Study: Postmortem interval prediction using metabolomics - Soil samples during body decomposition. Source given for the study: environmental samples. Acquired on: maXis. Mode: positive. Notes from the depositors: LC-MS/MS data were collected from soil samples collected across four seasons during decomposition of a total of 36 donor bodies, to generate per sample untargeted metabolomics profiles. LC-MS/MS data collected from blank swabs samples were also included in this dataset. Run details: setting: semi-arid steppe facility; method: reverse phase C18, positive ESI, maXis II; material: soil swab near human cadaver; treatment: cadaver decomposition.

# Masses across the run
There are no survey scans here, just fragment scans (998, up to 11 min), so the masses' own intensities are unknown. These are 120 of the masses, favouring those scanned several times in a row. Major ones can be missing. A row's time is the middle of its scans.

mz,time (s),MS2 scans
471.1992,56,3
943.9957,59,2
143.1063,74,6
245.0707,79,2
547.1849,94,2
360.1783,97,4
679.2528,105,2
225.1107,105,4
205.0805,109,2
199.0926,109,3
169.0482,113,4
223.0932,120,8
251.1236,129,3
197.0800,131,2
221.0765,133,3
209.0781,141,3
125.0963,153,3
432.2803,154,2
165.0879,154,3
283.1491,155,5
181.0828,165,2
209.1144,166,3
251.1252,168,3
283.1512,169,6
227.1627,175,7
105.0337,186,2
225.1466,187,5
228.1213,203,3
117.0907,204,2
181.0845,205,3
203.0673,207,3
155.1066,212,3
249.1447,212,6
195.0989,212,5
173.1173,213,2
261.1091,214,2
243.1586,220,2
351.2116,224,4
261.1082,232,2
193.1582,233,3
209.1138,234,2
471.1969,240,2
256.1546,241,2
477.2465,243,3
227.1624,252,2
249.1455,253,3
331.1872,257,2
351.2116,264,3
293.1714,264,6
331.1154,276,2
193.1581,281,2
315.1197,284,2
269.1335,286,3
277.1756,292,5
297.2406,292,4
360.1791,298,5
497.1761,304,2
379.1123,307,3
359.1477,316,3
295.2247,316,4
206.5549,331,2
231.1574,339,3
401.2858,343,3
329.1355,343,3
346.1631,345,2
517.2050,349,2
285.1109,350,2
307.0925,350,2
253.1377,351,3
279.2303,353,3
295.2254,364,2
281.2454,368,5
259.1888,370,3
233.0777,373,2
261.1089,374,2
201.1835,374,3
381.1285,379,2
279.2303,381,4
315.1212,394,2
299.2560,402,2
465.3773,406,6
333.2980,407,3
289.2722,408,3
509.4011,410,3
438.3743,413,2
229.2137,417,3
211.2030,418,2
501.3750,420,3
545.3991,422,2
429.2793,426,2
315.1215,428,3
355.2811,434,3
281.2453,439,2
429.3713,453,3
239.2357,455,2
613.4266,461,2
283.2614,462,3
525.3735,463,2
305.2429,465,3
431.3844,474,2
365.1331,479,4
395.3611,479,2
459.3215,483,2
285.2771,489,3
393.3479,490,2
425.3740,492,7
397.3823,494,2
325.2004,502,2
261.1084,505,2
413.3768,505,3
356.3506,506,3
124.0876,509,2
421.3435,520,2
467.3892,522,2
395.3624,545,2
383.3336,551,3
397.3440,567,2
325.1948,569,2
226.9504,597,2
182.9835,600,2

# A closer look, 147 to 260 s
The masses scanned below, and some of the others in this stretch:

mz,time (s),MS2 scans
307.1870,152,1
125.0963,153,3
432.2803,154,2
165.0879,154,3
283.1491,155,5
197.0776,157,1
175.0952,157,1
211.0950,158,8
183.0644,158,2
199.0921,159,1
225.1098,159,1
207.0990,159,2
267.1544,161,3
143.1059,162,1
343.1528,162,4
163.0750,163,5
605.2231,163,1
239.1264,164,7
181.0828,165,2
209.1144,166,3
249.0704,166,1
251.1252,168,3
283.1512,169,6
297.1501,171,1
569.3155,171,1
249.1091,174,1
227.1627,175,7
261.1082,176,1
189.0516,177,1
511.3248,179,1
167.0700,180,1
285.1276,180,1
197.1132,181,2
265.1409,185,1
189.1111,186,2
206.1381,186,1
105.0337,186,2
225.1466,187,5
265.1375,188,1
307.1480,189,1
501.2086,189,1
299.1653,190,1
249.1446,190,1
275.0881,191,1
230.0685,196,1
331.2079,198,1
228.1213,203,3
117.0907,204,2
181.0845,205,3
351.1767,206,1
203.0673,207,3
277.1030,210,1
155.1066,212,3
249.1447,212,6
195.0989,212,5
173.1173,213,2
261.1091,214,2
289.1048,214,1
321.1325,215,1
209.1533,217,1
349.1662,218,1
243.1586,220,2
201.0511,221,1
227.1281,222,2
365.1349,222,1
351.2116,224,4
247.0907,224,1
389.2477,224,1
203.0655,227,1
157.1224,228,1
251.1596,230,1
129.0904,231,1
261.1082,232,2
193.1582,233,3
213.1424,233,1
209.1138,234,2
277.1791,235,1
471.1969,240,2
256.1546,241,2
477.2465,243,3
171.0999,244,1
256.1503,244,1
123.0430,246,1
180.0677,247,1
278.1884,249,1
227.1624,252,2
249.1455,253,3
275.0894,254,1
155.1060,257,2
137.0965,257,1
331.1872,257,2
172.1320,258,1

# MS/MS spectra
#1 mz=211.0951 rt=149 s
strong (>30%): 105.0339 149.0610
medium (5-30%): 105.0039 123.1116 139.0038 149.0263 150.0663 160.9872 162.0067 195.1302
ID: Likely 2-(2-Hydroxyethoxy)ethyl benzoate, O=C(OCCOCCO)c1ccccc1 (C11H14O4, [M+H]+). Confidence 0.71. Likely class: Benzene and substituted derivatives. A better scan would help confirm this.
Peak assignments:
  105.0339: C7H5O+ benzoyl
  149.0610: C9H9O2+
Ranked candidates for C11H14O4 [M+H]+:
  2-(2-Hydroxyethoxy)ethyl benzoate, O=C(OCCOCCO)c1ccccc1, p=0.71
  other, p=0.29

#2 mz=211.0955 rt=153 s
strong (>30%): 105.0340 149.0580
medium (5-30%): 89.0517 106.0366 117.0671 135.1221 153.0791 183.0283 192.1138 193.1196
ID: Candidate ion formulas, none certain: C11H15O4+, score 0.29.

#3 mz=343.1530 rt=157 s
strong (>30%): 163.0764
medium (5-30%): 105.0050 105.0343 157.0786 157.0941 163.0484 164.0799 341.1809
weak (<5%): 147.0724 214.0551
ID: [M+H]+ of C20H22O5; probably Di(propylene glycol) dibenzoate, CC(COCC(C)OC(=O)c1ccccc1)OC(=O)c1ccccc1 or a near isomer. A better scan would help confirm this. Confidence 0.70.
Peak assignments:
  105.0343: C7H5O+
  163.0764: C10H11O2+
Ranked candidates for C20H22O5 [M+H]+:
  Di(propylene glycol) dibenzoate, CC(COCC(C)OC(=O)c1ccccc1)OC(=O)c1ccccc1, p=0.42
  3-(3-benzoyloxypropoxy)propyl benzoate, O=C(OCCCOCCCOC(=O)c1ccccc1)c1ccccc1, p=0.06
  2-(2-benzoyloxypropoxy)propyl benzoate, CC(COC(=O)c1ccccc1)OCC(C)OC(=O)c1ccccc1, p=0.06
  other, p=0.46

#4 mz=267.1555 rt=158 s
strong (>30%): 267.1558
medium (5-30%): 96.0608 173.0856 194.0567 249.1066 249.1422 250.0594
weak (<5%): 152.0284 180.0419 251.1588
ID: Tentative composition C15H23O4+. A better scan would help confirm this.

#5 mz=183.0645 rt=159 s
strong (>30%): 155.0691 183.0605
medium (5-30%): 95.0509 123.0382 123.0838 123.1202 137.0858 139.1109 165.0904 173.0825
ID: Candidate ion formulas, none certain: C9H11O4+, score 0.15. Mass differences fit CO to 155.0691.

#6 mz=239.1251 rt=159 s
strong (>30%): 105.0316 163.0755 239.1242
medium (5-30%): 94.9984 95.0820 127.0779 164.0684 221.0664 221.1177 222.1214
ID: Candidate ion formulas, none certain: C13H19O4+, score 0.44.

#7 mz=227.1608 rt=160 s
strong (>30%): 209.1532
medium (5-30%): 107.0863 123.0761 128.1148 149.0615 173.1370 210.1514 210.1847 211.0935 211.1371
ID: Tentative composition C13H23O3+. A better scan would help confirm this. Some main peaks are unassigned, so the spectrum may be mixed.

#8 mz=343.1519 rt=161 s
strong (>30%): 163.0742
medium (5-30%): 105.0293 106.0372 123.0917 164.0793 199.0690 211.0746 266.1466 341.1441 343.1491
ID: [M+H]+ of C20H22O5; best candidate, uncertain: Di(propylene glycol) dibenzoate, CC(COCC(C)OC(=O)c1ccccc1)OC(=O)c1ccccc1. Confidence 0.52.
Peak assignments:
  163.0742: C10H11O2+
  211.0746: C14H11O2+
Ranked candidates for C20H22O5 [M+H]+:
  Di(propylene glycol) dibenzoate, CC(COCC(C)OC(=O)c1ccccc1)OC(=O)c1ccccc1, p=0.52
  2-(2-benzoyloxypropoxy)propyl benzoate, CC(COC(=O)c1ccccc1)OCC(C)OC(=O)c1ccccc1, p=0.08
  other, p=0.40

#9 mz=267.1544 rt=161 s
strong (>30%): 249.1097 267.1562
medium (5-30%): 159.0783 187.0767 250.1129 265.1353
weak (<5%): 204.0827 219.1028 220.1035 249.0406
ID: Tentative composition C13H24NaO4+. A better scan would help confirm this. Some main peaks are unassigned, so the spectrum may be mixed.

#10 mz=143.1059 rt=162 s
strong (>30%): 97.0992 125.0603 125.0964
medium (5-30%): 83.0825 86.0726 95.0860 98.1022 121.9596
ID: Mass differences fit H2O to 125.0964. Low-mass fragments fit 95.0860 C7H11+.

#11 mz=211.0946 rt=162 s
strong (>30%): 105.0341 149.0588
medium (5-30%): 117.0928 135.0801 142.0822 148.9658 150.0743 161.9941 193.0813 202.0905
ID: Tentative composition C11H15O4+. Confidence 0.53.
Peak assignments:
  105.0341: C7H5O+
  135.0801: C9H11O+
  149.0588: C9H9O2+
Ranked candidates for C11H14O4 [M+H]+:
  2-(2-Hydroxyethoxy)ethyl benzoate, O=C(OCCOCCO)c1ccccc1, p=0.46
  other, p=0.54

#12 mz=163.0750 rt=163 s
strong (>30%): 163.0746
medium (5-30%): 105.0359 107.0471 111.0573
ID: Tentative composition C10H11O2+. May be an in-source fragment.

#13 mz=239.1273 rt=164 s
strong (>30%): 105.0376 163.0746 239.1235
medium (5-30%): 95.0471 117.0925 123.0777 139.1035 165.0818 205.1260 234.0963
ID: Ion C13H19O4+, likely [M+H]+ of C13H18O4; structure open. Confidence 0.93. Likely class: Benzene and substituted derivatives. A better scan would help confirm this.
Peak assignments:
  117.0925: C6H13O2+
  163.0746: C10H11O2+

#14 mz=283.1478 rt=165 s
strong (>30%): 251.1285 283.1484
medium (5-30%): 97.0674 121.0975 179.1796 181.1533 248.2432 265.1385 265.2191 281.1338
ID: Mass differences fit H2O to 265.1385, C6H10O5 to 121.0975.

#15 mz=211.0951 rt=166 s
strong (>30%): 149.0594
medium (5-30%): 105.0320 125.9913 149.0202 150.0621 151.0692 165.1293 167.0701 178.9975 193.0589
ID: Likely 2-(2-Hydroxyethoxy)ethyl benzoate, O=C(OCCOCCO)c1ccccc1 (C11H14O4, [M+H]+). Confidence 0.76. Likely class: Benzene and substituted derivatives. A better scan would help confirm this.
Peak assignments:
  105.0320: C7H5O+ benzoyl
  149.0594: C9H9O2+
  167.0701: C9H11O3+
Ranked candidates for C11H14O4 [M+H]+:
  2-(2-Hydroxyethoxy)ethyl benzoate, O=C(OCCOCCO)c1ccccc1, p=0.76
  other, p=0.24

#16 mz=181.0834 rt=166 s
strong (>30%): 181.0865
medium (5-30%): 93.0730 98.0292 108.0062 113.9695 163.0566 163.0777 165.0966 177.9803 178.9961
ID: Tentative composition C10H13O3+. A better scan would help confirm this.

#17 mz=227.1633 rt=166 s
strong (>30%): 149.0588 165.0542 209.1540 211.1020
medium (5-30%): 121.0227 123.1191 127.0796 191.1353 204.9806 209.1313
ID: Tentative composition C13H23O3+. Some main peaks are unassigned, so the spectrum may be mixed.

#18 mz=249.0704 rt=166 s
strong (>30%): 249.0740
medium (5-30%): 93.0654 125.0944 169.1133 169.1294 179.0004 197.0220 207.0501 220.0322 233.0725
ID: Mass differences fit SO3 to 169.1133.

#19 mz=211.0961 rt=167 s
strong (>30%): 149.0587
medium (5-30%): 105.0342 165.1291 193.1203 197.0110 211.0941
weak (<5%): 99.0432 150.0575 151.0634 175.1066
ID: Likely 2-(2-Hydroxyethoxy)ethyl benzoate, O=C(OCCOCCO)c1ccccc1 (C11H14O4, [M+H]+). Confidence 0.77. Likely class: Benzene and substituted derivatives. A better scan would help confirm this.
Peak assignments:
  99.0432: C5H7O2+
  105.0342: C7H5O+ benzoyl
  149.0587: C9H9O2+
  211.0941: C11H15O4+ (precursor)
Ranked candidates for C11H14O4 [M+H]+:
  2-(2-Hydroxyethoxy)ethyl benzoate, O=C(OCCOCCO)c1ccccc1, p=0.77
  other, p=0.23

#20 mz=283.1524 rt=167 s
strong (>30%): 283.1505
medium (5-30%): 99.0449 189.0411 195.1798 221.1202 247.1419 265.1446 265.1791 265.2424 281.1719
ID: Mass differences fit H2O to 265.1446.

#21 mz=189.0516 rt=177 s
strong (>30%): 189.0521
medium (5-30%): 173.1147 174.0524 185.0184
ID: Ion formula C9H10NaO3+; adduct and structure open. This ion alone may not settle the call.

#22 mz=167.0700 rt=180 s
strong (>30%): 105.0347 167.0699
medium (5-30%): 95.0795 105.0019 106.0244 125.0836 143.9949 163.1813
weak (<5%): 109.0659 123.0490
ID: [M+H]+ of C9H10O3; best candidate, uncertain: 2-Hydroxyethyl benzoate, O=C(OCCO)c1ccccc1. A better scan would help confirm this. Confidence 0.61.
Peak assignments:
  105.0347: C7H5O+
  109.0659: C7H9O+
  167.0699: C9H11O3+ (precursor)
Ranked candidates for C9H10O3 [M+H]+:
  2-Hydroxyethyl benzoate, O=C(OCCO)c1ccccc1, p=0.61
  2-phenyl-1,3-dioxolan-2-ol, OC1(c2ccccc2)OCCO1, p=0.03
  other, p=0.36

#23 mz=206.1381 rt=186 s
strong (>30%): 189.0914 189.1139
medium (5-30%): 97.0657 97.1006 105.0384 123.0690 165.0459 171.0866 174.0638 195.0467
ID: Tentative composition C9H20NO4+.

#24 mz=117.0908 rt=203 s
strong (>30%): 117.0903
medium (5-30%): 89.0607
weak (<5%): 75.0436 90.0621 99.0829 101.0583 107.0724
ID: Ion C6H13O2+, likely [M+H]+ of C6H12O2; structure open. Confidence 0.90. Likely class: Fatty Acyls.
Peak assignments:
  75.0436: C3H7O2+
  89.0607: C4H9O2+
  101.0583: C5H9O2+
  117.0903: C6H13O2+ (precursor)
Ranked candidates for C6H12O2 [M+H]+:
  hexanoate, CCCCCC(=O)O, p=0.37
  4-Methylvaleric acid, CC(C)CCC(=O)O, p=0.07
  2-Methylvaleric Acid, CCCC(C)C(=O)O, p=0.04
  2,2-dimethylbutyric acid, CCC(C)(C)C(=O)O, p=0.03
  2-ethylbutyric acid, CCC(CC)C(=O)O, p=0.03
  other, p=0.46

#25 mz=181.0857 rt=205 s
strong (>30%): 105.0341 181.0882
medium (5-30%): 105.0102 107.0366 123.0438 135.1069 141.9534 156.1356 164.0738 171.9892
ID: Ion C10H13O3+, likely [M+H]+ of C10H12O3; structure open. Confidence 0.92. Likely class: Benzene and substituted derivatives. A better scan would help confirm this.
Peak assignments:
  105.0341: C7H5O+
  123.0438: C7H7O2+
Ranked candidates for C10H12O3 [M+H]+:
  3-hydroxypropyl benzoate, O=C(OCCCO)c1ccccc1, p=0.38
  2-hydroxypropyl benzoate, CC(O)COC(=O)c1ccccc1, p=0.11
  2-phenyl-1,3-dioxan-2-ol, OC1(c2ccccc2)OCCCO1, p=0.05
  other, p=0.46

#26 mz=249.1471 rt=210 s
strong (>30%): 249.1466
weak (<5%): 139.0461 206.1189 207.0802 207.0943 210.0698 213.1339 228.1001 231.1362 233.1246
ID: Tentative composition C13H22NaO3+. This ion alone may not settle the call.

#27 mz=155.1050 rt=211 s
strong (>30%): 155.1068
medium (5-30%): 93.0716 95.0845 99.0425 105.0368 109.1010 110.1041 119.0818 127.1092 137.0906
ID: Ion C9H15O2+, likely [M+H]+ of C9H14O2; structure open. A better scan would help confirm this. Confidence 0.86.
Peak assignments:
  93.0716: C7H9+
  95.0845: C7H11+
  99.0425: C5H7O2+
  109.1010: C8H13+
  155.1068: C9H15O2+ (precursor)
Ranked candidates for C9H14O2 [M+H]+:
  5-pent-1-enyloxolan-2-one, CCCC=CC1CCC(=O)O1, p=0.13
  5-(3-methylbut-1-enyl)oxolan-2-one, CC(C)C=CC1CCC(=O)O1, p=0.04
  other, p=0.83

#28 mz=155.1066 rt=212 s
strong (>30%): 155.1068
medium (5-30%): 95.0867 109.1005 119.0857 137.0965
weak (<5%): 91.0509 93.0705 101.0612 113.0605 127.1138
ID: Ion formula C9H15O2+; adduct and structure open. Confidence 1.00.
Peak assignments:
  93.0705: C7H9+
  95.0867: C7H11+
  101.0612: C5H9O2+
  109.1005: C8H13+
  113.0605: C6H9O2+
  119.0857: C9H11+
  137.0965: C9H13O+
  155.1068: C9H15O2+ (precursor)

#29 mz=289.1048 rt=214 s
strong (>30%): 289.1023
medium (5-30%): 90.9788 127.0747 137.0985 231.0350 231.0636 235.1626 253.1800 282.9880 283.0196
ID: Not annotated.

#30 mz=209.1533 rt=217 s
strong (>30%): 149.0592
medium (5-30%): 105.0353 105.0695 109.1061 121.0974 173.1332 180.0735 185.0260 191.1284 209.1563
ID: Tentative composition C13H21O2+. This ion alone may not settle the call. Some main peaks are unassigned, so the spectrum may be mixed.

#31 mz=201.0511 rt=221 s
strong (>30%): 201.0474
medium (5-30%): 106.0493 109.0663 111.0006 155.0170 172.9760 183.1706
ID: Low-mass fragments fit 106.0493 C3H8NO3+.

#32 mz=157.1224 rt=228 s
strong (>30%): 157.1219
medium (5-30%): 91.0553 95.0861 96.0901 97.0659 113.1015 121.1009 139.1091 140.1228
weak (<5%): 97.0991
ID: Ion C9H17O2+, likely [M+H]+ of C9H16O2; structure open. Confidence 0.96.
Peak assignments:
  91.0553: C7H7+
  95.0861: C7H11+
  97.0659: C6H9O+
  121.1009: C9H13+
  157.1219: C9H17O2+ (precursor)
Ranked candidates for C9H16O2 [M+H]+:
  Delta-nonalactone, CCCCC1CCCC(=O)O1, p=0.32
  3-Methyl-4-octanolide, CCCCC1OC(=O)CC1C, p=0.06
  -Nonanolactone, CCCCCC1CCC(=O)O1, p=0.05
  other, p=0.57

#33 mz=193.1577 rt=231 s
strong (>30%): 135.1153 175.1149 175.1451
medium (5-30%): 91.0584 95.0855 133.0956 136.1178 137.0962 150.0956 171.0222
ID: Mass differences fit C4H8 to 137.0962.

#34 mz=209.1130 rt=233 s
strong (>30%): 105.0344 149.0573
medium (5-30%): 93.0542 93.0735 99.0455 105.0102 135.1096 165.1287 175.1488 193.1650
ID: Low-mass fragments fit 93.0542 C3H9O3+.

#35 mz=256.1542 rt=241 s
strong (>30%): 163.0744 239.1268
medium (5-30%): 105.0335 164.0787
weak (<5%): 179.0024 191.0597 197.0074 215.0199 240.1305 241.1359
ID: Ion C13H22NO4+, likely [M+NH4]+ of C13H18O4; structure open. Confidence 0.99. Likely class: Benzene and substituted derivatives.
Peak assignments:
  105.0335: C7H5O+
  163.0744: C10H11O2+
  239.1268: C13H19O4+

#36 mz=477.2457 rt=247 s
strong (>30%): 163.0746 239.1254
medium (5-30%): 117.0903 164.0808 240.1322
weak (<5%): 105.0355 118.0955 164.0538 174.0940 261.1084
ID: Comes out with scan 35, and the two masses fit one molecule, C13H18O4, as [M+NH4]+ there and [2M+H]+ here. The ion is then C26H37O8+.
Peak assignments:
  117.0903: C6H13O2+
  163.0746: C10H11O2+
  239.1254: C13H19O4+

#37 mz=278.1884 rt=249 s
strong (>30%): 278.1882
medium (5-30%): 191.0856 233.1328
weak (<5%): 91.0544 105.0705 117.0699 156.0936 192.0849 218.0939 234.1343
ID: Ion formula C20H24N+; adduct and structure open. Confidence 0.99. Likely class: Dibenzocycloheptenes.
Peak assignments:
  91.0544: C7H7+
  105.0705: C8H9+
  117.0699: C9H9+
  191.0856: C15H11+
  233.1328: C18H17+
  278.1882: C20H24N+ (precursor)

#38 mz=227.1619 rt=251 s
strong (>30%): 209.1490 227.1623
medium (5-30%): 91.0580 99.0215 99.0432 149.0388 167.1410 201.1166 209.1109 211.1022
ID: Tentative composition C13H23O3+. A better scan would help confirm this.

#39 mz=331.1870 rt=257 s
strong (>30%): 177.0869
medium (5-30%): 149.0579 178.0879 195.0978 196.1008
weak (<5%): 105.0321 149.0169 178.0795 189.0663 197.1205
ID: Ion formula C18H28NaO4+; adduct and structure open. Confidence 0.91.
Peak assignments:
  177.0869: C9H14NaO2+
  195.0978: C9H16NaO3+

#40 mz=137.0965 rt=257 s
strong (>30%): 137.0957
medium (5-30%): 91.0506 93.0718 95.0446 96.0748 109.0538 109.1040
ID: Ion formula C9H13O+; adduct and structure open. A better scan would help confirm this.

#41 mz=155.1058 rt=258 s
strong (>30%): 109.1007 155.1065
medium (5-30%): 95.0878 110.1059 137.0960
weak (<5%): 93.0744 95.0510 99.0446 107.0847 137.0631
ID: Ion C9H15O2+, likely [M+H]+ of C9H14O2; structure open. Confidence 0.98.
Peak assignments:
  109.1007: C8H13+
  137.0960: C9H13O+
  155.1065: C9H15O2+ (precursor)
Ranked candidates for C9H14O2 [M+H]+:
  2-nonen-4-olide, CCCCCC1C=CC(=O)O1, p=0.43
  2-butan-2-yl-2,3-dihydropyran-6-one, CCC(C)C1CC=CC(=O)O1, p=0.05
  2-butyl-3-methyl-2H-furan-5-one, CCCCC1OC(=O)C=C1C, p=0.03
  other, p=0.49

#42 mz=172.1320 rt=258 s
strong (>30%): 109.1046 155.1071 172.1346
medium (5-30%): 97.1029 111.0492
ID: Comes out with scan 41, and the two masses fit one molecule, C9H14O2, as [M+H]+ there and [M+NH4]+ here. The ion is then C9H18NO2+.
Peak assignments:
  97.1029: C7H13+
  155.1071: C9H15O2+
  172.1346: C9H18NO2+ (precursor)

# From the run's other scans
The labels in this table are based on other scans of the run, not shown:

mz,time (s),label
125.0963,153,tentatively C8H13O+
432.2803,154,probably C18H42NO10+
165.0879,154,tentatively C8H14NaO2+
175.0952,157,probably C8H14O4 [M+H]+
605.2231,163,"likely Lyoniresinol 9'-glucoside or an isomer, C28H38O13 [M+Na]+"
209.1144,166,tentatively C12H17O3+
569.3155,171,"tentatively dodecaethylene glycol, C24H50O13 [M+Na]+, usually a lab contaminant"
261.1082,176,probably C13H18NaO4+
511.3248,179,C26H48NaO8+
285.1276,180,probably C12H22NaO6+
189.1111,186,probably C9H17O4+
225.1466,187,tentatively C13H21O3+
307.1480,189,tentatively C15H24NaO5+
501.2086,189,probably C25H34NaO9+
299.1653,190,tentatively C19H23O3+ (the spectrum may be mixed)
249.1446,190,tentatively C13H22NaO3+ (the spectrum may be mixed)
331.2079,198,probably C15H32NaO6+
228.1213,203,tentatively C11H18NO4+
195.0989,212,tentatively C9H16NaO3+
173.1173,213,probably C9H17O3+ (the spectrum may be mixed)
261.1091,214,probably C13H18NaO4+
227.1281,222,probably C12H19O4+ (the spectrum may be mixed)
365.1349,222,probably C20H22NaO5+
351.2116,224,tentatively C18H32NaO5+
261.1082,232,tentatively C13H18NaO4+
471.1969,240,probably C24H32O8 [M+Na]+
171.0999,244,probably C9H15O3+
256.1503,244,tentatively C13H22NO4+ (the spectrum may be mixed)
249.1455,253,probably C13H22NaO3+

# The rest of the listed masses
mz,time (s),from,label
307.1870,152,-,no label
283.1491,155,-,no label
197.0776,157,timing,probably [M+Na]+ of the molecule that gives 175.0952 (C8H14O4)
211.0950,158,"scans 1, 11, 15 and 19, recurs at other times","likely 2-(2-Hydroxyethoxy)ethyl benzoate, C11H14O4 [M+H]+, usually a lab contaminant (perhaps background, or a peak's tail)"
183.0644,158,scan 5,no label
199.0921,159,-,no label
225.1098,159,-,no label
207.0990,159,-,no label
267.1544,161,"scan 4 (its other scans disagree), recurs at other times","tentatively C15H23O4+ (perhaps background, or a peak's tail)"
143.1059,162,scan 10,no label
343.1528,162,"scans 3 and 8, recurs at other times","likely Di(propylene glycol) dibenzoate or an isomer, C20H22O5 [M+H]+, usually a lab contaminant (perhaps background, or a peak's tail)"
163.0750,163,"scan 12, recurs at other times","tentatively C10H11O2+ (perhaps background, or a peak's tail)"
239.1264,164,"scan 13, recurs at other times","probably C13H18O4 [M+H]+ (perhaps background, or a peak's tail)"
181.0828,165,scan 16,tentatively C10H13O3+
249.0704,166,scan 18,no label
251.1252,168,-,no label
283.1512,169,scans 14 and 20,no label
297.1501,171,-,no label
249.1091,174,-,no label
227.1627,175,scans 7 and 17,tentatively C13H23O3+ (the spectrum may be mixed)
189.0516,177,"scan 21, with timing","probably [M+Na]+ of the molecule that gives 167.0700 (tentatively 2-Hydroxyethyl benzoate), usually a lab contaminant"
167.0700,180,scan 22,"tentatively 2-Hydroxyethyl benzoate, C9H10O3 [M+H]+, usually a lab contaminant"
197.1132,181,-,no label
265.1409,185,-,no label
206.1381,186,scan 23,tentatively C9H20NO4+
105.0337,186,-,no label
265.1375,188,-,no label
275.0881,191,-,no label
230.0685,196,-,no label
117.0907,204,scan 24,probably C6H12O2 [M+H]+
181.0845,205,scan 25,probably C10H12O3 [M+H]+
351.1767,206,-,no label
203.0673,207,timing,probably [M+Na]+ of the molecule that gives 181.0845 (C10H12O3)
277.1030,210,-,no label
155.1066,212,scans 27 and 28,probably C9H14O2 [M+H]+
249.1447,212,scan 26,tentatively C13H22NaO3+
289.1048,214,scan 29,no label
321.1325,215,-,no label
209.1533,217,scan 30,tentatively C13H21O2+ (the spectrum may be mixed)
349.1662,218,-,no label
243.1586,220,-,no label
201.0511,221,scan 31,no label
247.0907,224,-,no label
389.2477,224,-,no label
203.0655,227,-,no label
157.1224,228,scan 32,probably C9H16O2 [M+H]+
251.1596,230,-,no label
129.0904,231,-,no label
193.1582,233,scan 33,no label
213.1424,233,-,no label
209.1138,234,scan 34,no label
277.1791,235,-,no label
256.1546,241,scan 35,probably C13H18O4 [M+NH4]+
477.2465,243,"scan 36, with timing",probably [2M+H]+ of the molecule that gives 256.1546 (C13H18O4)
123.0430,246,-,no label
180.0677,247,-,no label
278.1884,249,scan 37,C20H24N+
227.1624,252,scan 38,tentatively C13H23O3+
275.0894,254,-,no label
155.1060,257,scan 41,probably C9H14O2 [M+H]+
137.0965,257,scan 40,probably C9H13O+
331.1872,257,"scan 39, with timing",probably [2M+Na]+ of the molecule that gives 155.1060 (C9H14O2)
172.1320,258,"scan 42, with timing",probably [M+NH4]+ of the molecule that gives 155.1060 (C9H14O2)

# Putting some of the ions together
- At 157 s, 2 masses probably come from one molecule, C8H14O4: 175.0952 [M+H]+ and 197.0776 [M+Na]+.
- At 180 s, 2 masses probably come from one molecule, tentatively 2-Hydroxyethyl benzoate (C9H10O3), usually a lab contaminant: 167.0700 [M+H]+ and 189.0516 [M+Na]+.
- At 205 s, 2 masses probably come from one molecule, C10H12O3: 181.0845 [M+H]+ and 203.0673 [M+Na]+.
- At 241 s, 2 masses probably come from one molecule, C13H18O4: 256.1546 [M+NH4]+ and 477.2465 [2M+H]+.
- At 257 s, 3 masses probably come from one molecule, C9H14O2: 155.1060 [M+H]+, 172.1320 [M+NH4]+ and 331.1872 [2M+Na]+.